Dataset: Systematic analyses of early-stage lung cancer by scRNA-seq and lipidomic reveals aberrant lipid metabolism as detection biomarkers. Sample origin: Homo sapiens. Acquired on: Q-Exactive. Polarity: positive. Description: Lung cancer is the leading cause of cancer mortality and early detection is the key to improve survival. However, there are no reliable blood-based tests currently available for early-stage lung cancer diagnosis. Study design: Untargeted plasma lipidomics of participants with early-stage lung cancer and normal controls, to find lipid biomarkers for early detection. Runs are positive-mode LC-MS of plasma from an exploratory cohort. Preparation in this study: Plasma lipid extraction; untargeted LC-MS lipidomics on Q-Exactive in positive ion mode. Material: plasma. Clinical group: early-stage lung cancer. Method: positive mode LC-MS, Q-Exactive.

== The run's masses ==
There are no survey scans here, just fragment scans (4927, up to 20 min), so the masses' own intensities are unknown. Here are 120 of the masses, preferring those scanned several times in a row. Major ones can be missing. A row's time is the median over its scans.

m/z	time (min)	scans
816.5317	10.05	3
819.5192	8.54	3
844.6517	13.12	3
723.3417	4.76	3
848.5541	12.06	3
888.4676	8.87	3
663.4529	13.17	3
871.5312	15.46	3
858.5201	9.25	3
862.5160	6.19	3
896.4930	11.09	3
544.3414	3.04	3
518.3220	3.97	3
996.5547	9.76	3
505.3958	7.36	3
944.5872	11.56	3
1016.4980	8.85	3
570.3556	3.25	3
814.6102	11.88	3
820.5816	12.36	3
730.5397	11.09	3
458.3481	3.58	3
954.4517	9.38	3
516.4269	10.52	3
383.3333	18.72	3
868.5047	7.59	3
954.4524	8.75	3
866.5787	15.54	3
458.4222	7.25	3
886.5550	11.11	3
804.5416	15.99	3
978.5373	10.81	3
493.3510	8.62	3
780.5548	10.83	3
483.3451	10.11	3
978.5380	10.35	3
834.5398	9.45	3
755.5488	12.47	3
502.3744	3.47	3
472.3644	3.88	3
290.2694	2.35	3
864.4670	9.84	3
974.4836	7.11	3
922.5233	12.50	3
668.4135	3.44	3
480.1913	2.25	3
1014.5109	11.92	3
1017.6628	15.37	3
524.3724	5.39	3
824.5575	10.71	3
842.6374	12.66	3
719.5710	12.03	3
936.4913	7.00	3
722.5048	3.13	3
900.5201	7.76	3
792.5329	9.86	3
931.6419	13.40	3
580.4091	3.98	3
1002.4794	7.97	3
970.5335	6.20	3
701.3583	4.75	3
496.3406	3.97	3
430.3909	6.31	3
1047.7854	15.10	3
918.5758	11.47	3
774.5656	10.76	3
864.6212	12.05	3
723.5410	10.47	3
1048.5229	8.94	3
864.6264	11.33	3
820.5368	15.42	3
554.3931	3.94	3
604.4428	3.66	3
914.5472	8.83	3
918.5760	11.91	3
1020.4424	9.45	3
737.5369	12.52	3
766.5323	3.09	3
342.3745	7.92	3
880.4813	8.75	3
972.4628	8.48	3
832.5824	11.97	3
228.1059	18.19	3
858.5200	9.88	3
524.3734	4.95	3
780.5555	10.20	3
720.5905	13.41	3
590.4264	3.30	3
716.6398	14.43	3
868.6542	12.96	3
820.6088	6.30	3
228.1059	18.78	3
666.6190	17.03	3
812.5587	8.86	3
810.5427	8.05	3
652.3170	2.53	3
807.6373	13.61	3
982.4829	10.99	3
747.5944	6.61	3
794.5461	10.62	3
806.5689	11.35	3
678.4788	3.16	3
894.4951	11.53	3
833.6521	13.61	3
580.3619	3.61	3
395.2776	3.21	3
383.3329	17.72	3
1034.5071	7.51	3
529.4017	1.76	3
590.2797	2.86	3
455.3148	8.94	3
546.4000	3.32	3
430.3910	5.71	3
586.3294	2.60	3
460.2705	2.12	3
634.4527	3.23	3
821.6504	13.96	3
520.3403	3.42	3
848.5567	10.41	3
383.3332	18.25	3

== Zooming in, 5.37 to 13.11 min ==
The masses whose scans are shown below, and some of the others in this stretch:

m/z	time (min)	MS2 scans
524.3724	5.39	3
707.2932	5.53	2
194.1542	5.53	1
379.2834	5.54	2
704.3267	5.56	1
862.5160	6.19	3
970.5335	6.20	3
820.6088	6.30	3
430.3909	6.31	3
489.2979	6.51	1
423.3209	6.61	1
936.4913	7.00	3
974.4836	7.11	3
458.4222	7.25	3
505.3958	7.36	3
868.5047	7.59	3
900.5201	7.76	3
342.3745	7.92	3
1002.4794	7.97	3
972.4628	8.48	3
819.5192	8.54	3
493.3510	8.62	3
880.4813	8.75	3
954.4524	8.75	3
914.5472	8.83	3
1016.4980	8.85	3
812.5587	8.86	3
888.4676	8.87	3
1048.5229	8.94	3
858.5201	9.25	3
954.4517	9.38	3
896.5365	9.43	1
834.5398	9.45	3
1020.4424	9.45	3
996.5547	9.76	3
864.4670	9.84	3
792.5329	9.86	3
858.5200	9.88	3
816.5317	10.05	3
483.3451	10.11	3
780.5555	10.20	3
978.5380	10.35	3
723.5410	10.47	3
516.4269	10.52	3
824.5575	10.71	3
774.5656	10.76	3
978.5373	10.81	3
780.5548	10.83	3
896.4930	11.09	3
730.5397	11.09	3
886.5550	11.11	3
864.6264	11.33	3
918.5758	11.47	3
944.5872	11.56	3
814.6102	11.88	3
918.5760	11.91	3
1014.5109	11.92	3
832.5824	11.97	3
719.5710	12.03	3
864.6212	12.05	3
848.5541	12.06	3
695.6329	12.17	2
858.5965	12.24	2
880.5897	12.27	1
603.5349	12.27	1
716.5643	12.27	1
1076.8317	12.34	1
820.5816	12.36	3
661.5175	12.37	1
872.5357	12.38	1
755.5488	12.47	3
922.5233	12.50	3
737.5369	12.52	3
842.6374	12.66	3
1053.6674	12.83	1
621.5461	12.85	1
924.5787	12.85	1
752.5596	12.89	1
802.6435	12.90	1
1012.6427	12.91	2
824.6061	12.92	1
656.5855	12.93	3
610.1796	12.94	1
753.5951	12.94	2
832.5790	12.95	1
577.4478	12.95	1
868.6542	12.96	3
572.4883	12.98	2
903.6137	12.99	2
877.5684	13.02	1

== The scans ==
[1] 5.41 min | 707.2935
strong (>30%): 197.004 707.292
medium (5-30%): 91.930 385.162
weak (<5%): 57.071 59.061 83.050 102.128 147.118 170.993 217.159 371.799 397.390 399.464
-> Small ions: 102.128 C6H16N+, 59.061 C2H7N2+, 57.071 C4H9+.

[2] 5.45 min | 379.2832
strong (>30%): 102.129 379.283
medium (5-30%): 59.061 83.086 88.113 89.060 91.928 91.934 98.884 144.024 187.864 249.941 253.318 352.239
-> Ion formula probably C23H39O4+. Possibly formed in the source. Much of the strong signal is not assigned to this ion.

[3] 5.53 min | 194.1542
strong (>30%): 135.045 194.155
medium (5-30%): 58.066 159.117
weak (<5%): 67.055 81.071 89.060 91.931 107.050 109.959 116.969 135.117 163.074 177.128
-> Ion C12H20NO+, likely [M+H]+ of C12H19NO; structure open.

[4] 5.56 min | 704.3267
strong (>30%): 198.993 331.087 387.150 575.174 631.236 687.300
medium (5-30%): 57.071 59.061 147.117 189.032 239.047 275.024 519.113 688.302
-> Ranked ion formulas (unconfirmed): C28H54N3O15S+, score 0.08. Mass differences fit NH3 to 687.300. Small ions: 59.061 C2H7N2+, 57.071 C4H9+.

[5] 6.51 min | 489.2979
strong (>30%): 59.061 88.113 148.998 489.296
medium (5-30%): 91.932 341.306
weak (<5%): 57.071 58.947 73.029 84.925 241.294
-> Ion C23H47NaO7P+, likely [M+Na]+ of C23H47O7P; structure open. Much of the strong signal is not assigned to this ion.

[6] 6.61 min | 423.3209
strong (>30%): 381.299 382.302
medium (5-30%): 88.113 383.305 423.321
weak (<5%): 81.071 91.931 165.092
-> Ion formula probably C27H44NaO2+. This ion alone may not settle the call. Much of the strong signal is not assigned to this ion.

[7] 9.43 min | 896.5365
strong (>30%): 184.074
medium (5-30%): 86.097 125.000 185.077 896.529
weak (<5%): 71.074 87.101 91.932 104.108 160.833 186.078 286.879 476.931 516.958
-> Ion formula probably C49H80NNaO10P+. This ion alone may not settle the call. (p = 0.61).
Fragment ions: 86.097 = C5H12N+

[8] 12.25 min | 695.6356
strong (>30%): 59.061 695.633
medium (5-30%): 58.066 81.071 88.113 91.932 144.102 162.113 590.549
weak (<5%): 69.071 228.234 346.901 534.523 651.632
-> Ion formula probably C42H83N2O5+. This scan alone may not settle the call. (p = 0.75).
Fragment ions: 695.633 = C42H83N2O5+ (precursor); 590.549 = C38H72NO3+; 534.523 = C35H68NO2+; 228.234 = C14H30NO+; 162.113 = C7H16NO3+; 144.102 = C7H14NO2+; 88.113 = C5H14N+; 81.071 = C6H9+; 69.071 = C5H9+; 59.061 = C2H7N2+; 58.066 = C3H8N+

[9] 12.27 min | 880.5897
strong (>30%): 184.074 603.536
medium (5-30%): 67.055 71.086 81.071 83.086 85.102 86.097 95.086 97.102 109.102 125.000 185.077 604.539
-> Composition C45H87NO13P+; not identified further. This scan alone may not settle the call. (p = 0.94).
Fragment ions: 603.536 = C39H71O4+; 184.074 = C5H15NO4P+; 125.000 = C2H6O4P+; 109.102 = C8H13+; 97.102 = C7H13+; 95.086 = C7H11+; 85.102 = C6H13+; 83.086 = C6H11+; 81.071 = C6H9+; 71.086 = C5H11+; 67.055 = C5H7+

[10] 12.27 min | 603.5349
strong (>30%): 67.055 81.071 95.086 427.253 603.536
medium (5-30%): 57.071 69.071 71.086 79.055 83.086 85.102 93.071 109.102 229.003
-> Ion formula probably C39H71O4+.
Fragment ions: 603.536 = C39H71O4+ (precursor); 109.102 = C8H13+; 95.086 = C7H11+; 93.071 = C7H9+; 85.102 = C6H13+; 83.086 = C6H11+; 81.071 = C6H9+; 79.055 = C6H7+; 71.086 = C5H11+; 69.071 = C5H9+; 67.055 = C5H7+; 57.071 = C4H9+

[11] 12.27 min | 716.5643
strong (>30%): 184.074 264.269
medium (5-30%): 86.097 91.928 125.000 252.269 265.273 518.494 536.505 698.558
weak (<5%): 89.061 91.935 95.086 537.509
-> Ranked ion formulas (unconfirmed): C40H79NO7P+, score 0.26. Mass differences fit H2O to 698.558, C6H12O6 to 536.505. Small ions: 86.097 C5H12N+.

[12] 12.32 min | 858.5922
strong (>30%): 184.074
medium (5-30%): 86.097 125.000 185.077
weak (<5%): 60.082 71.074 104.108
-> Ion formula probably C46H85NO11P+. (p = 0.80). Likely class: Glycerophospholipids.
Fragment ions: 184.074 = C5H15NO4P+; 125.000 = C2H6O4P+; 86.097 = C5H12N+

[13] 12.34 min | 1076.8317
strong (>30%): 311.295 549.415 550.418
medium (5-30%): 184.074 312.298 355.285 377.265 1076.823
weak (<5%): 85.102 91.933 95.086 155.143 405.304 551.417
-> Ion formula probably C62H116NaO12+. What was isolated is the M+1 isotope of that ion.

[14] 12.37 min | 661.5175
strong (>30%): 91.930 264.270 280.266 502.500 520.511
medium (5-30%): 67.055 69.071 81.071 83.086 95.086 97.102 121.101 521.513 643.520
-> Small ions: 97.102 C7H13+, 95.086 C7H11+, 83.086 C6H11+, 81.071 C6H9+, 69.071 C5H9+, 67.055 C5H7+.

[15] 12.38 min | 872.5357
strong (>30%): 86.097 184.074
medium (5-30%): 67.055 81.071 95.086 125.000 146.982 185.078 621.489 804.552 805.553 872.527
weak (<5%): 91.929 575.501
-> Small ions: 86.097 C5H12N+, 81.071 C6H9+, 67.055 C5H7+.

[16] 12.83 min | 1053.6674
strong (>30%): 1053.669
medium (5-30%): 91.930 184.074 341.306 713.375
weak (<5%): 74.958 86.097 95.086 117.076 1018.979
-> Small ions: 95.086 C7H11+, 86.097 C5H12N+.

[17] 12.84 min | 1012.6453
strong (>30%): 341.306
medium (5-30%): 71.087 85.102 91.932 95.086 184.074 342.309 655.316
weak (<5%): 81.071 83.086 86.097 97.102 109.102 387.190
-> Small ions: 95.086 C7H11+, 85.102 C6H13+, 71.087 C5H11+.

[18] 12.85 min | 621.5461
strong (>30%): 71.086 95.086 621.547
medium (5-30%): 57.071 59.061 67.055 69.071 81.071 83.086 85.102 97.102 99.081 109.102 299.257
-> Ion formula probably C39H73O5+.
Fragment ions: 621.547 = C39H73O5+ (precursor); 299.257 = C18H35O3+; 109.102 = C8H13+; 99.081 = C6H11O+; 97.102 = C7H13+; 95.086 = C7H11+; 85.102 = C6H13+; 83.086 = C6H11+; 81.071 = C6H9+; 71.086 = C5H11+; 69.071 = C5H9+; 67.055 = C5H7+; 57.071 = C4H9+

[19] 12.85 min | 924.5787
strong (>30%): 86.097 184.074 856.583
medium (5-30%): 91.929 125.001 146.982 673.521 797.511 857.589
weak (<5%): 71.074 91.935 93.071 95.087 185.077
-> Ion formula probably C48H88KNO11P+. This ion alone may not settle the call. (p = 0.64).
Fragment ions: 797.511 = C42H79KO9P+; 86.097 = C5H12N+

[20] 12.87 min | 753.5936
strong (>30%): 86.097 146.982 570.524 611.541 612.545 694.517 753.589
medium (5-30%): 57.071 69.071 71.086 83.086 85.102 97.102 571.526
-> Probably SM 36:1;O2, C41H83N2O6P, as [M+Na]+. (p = 0.88).
Fragment ions: 753.589 = C41H83N2NaO6P+ (precursor); 694.517 = C38H74NNaO6P+; 612.545 = C35H76NNaO3P+; 97.102 = C7H13+; 86.097 = C5H12N+; 85.102 = C6H13+; 83.086 = C6H11+; 71.086 = C5H11+; 69.071 = C5H9+; 57.071 = C4H9+

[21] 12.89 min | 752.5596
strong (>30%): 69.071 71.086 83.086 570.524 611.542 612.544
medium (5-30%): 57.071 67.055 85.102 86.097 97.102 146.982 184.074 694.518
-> Ion formula probably C43H79NO7P+. (p = 0.52).
Fragment ions: 694.518 = C40H73NO6P+; 611.542 = C41H71O3+; 184.074 = C5H15NO4P+; 97.102 = C7H13+; 86.097 = C5H12N+; 85.102 = C6H13+; 83.086 = C6H11+; 71.086 = C5H11+; 69.071 = C5H9+; 67.055 = C5H7+; 57.071 = C4H9+

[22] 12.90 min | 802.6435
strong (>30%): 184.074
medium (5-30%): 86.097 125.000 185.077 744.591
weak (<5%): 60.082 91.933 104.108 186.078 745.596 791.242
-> Tentatively the lipid SM 39:3;O3 (C44H85N2O7P, [M+NH4]+). (p = 0.61).
Fragment ions: 744.591 = C42H83NO7P+; 86.097 = C5H12N+

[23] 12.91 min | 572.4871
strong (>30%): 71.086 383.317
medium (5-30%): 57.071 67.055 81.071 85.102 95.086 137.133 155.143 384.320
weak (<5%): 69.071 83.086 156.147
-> triacylglycerol; TG 30:0; C33H62O6; [M+NH4]+.
Fragment ions: 383.317 = C23H43O4+; 155.143 = C10H19O+; 137.133 = C10H17+; 95.086 = C7H11+; 85.102 = C6H13+; 81.071 = C6H9+; 71.086 = C5H11+; 67.055 = C5H7+; 57.071 = C4H9+

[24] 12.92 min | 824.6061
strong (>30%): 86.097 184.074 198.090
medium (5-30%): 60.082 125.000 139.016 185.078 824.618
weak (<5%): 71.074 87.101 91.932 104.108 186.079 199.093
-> Ion formula probably C47H85NO8P+.

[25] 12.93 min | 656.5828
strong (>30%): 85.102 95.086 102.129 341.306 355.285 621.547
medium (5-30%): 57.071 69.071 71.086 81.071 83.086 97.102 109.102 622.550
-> Ion formula probably C39H78NO6+. (p = 0.77).
Fragment ions: 621.547 = C39H73O5+; 355.285 = C21H39O4+; 341.306 = C21H41O3+; 109.102 = C8H13+; 97.102 = C7H13+; 95.086 = C7H11+; 85.102 = C6H13+; 83.086 = C6H11+; 81.071 = C6H9+; 71.086 = C5H11+; 69.071 = C5H9+; 57.071 = C4H9+

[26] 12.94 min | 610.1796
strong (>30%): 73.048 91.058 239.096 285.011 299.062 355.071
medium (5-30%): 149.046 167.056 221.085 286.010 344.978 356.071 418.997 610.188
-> Reads as siloxane background ion. (p = 0.95)

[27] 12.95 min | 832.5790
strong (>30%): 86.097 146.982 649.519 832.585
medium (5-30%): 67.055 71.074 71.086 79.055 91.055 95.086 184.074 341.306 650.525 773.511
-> Ion formula probably C46H84NNaO8P+. (p = 0.85).
Fragment ions: 832.585 = C46H84NNaO8P+ (precursor); 773.511 = C43H75NaO8P+; 341.306 = C21H41O3+; 146.982 = C2H5NaO4P+; 95.086 = C7H11+; 91.055 = C7H7+; 86.097 = C5H12N+; 79.055 = C6H7+; 71.086 = C5H11+; 67.055 = C5H7+

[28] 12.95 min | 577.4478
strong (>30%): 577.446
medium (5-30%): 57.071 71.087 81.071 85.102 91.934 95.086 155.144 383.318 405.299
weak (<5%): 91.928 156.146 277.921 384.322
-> Elutes with scan 23, and together they fit one molecule, C33H62O6, as [M+NH4]+ there and [M+Na]+ here. So this ion is probably C33H62NaO6+.
Fragment ions: 577.446 = C33H62NaO6+ (precursor); 405.299 = C23H42NaO4+; 155.144 = C10H19O+; 95.086 = C7H11+; 85.102 = C6H13+; 81.071 = C6H9+; 71.087 = C5H11+; 57.071 = C4H9+

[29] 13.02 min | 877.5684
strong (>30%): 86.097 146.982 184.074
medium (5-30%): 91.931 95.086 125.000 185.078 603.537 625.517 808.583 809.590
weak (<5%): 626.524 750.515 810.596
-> Small ions: 95.086 C7H11+, 86.097 C5H12N+.

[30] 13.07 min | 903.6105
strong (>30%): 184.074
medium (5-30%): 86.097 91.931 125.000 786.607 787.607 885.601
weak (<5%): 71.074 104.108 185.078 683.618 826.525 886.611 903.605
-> Mass differences fit H2O to 885.601. Small ions: 86.097 C5H12N+.

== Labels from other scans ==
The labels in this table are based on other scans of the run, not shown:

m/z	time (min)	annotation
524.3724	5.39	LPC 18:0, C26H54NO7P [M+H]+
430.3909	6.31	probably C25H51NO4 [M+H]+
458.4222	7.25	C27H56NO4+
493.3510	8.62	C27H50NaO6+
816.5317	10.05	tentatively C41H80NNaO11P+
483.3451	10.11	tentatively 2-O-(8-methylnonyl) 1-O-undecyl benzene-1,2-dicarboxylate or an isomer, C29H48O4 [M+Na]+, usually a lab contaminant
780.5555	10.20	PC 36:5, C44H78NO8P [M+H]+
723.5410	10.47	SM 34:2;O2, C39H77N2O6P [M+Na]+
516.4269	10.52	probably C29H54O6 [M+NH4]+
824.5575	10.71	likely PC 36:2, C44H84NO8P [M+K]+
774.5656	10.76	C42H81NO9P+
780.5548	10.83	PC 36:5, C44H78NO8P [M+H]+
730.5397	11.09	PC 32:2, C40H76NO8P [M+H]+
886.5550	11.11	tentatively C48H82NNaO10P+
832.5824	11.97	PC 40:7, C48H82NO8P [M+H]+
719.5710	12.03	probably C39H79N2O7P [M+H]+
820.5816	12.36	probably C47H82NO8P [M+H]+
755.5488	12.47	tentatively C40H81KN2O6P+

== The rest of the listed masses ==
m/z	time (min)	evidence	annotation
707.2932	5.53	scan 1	unlabelled
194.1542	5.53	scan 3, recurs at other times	probably C12H19NO [M+H]+ (perhaps background, or a peak's tail)
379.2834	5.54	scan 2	tentatively C23H39O4+ (the spectrum may be mixed)
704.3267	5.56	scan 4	unlabelled
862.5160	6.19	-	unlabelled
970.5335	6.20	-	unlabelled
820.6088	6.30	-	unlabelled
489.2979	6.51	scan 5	probably C23H47O7P [M+Na]+ (the spectrum may be mixed)
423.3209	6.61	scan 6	tentatively C27H44NaO2+ (the spectrum may be mixed)
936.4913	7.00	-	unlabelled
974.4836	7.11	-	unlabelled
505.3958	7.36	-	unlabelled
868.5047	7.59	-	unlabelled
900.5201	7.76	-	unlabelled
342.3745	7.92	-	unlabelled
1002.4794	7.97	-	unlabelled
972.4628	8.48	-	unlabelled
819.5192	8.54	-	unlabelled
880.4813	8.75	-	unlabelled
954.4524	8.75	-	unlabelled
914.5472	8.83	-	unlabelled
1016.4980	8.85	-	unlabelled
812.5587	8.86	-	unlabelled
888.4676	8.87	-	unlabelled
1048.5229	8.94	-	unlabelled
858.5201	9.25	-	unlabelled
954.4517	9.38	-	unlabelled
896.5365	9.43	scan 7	tentatively C49H80NNaO10P+
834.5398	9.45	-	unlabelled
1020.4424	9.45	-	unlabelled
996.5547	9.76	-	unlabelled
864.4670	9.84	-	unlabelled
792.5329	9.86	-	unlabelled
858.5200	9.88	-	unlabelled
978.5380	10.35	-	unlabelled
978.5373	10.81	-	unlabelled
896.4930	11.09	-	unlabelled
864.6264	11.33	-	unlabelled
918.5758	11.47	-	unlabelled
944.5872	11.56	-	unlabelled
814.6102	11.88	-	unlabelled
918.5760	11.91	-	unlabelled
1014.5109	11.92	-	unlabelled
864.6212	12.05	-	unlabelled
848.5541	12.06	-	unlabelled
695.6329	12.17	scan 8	tentatively C42H83N2O5+
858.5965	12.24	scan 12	tentatively C46H85NO11P+
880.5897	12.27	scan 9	probably C45H87NO13P+
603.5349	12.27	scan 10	tentatively C39H71O4+
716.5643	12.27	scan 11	unlabelled
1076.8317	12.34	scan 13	perhaps an isotope peak of C62H116NaO12+
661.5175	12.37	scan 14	unlabelled
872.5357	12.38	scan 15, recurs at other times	unlabelled (perhaps background, or a peak's tail)
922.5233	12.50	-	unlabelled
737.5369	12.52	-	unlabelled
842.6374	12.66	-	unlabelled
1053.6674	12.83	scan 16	unlabelled
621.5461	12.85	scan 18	tentatively C39H73O5+
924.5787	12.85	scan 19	tentatively C48H88KNO11P+
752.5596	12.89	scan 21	tentatively C43H79NO7P+
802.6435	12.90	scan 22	tentatively SM 39:3;O3, C44H85N2O7P [M+NH4]+
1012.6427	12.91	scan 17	unlabelled
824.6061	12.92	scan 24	perhaps an isotope peak of C47H85NO8P+
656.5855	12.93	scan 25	tentatively C39H78NO6+
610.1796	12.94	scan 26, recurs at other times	probably a siloxane background ion (perhaps background, or a peak's tail)
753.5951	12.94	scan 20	likely SM 36:1;O2, C41H83N2O6P [M+Na]+
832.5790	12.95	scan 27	tentatively C46H84NNaO8P+
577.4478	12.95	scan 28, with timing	probably [M+Na]+ of the molecule that gives 572.4883 (TG 30:0)
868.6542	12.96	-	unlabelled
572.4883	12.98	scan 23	TG 30:0, C33H62O6 [M+NH4]+
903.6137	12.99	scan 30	unlabelled
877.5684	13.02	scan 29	unlabelled

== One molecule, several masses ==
- At 12.98 min, 2 masses probably come from one molecule, TG 30:0 (C33H62O6): 572.4883 [M+NH4]+ and 577.4478 [M+Na]+.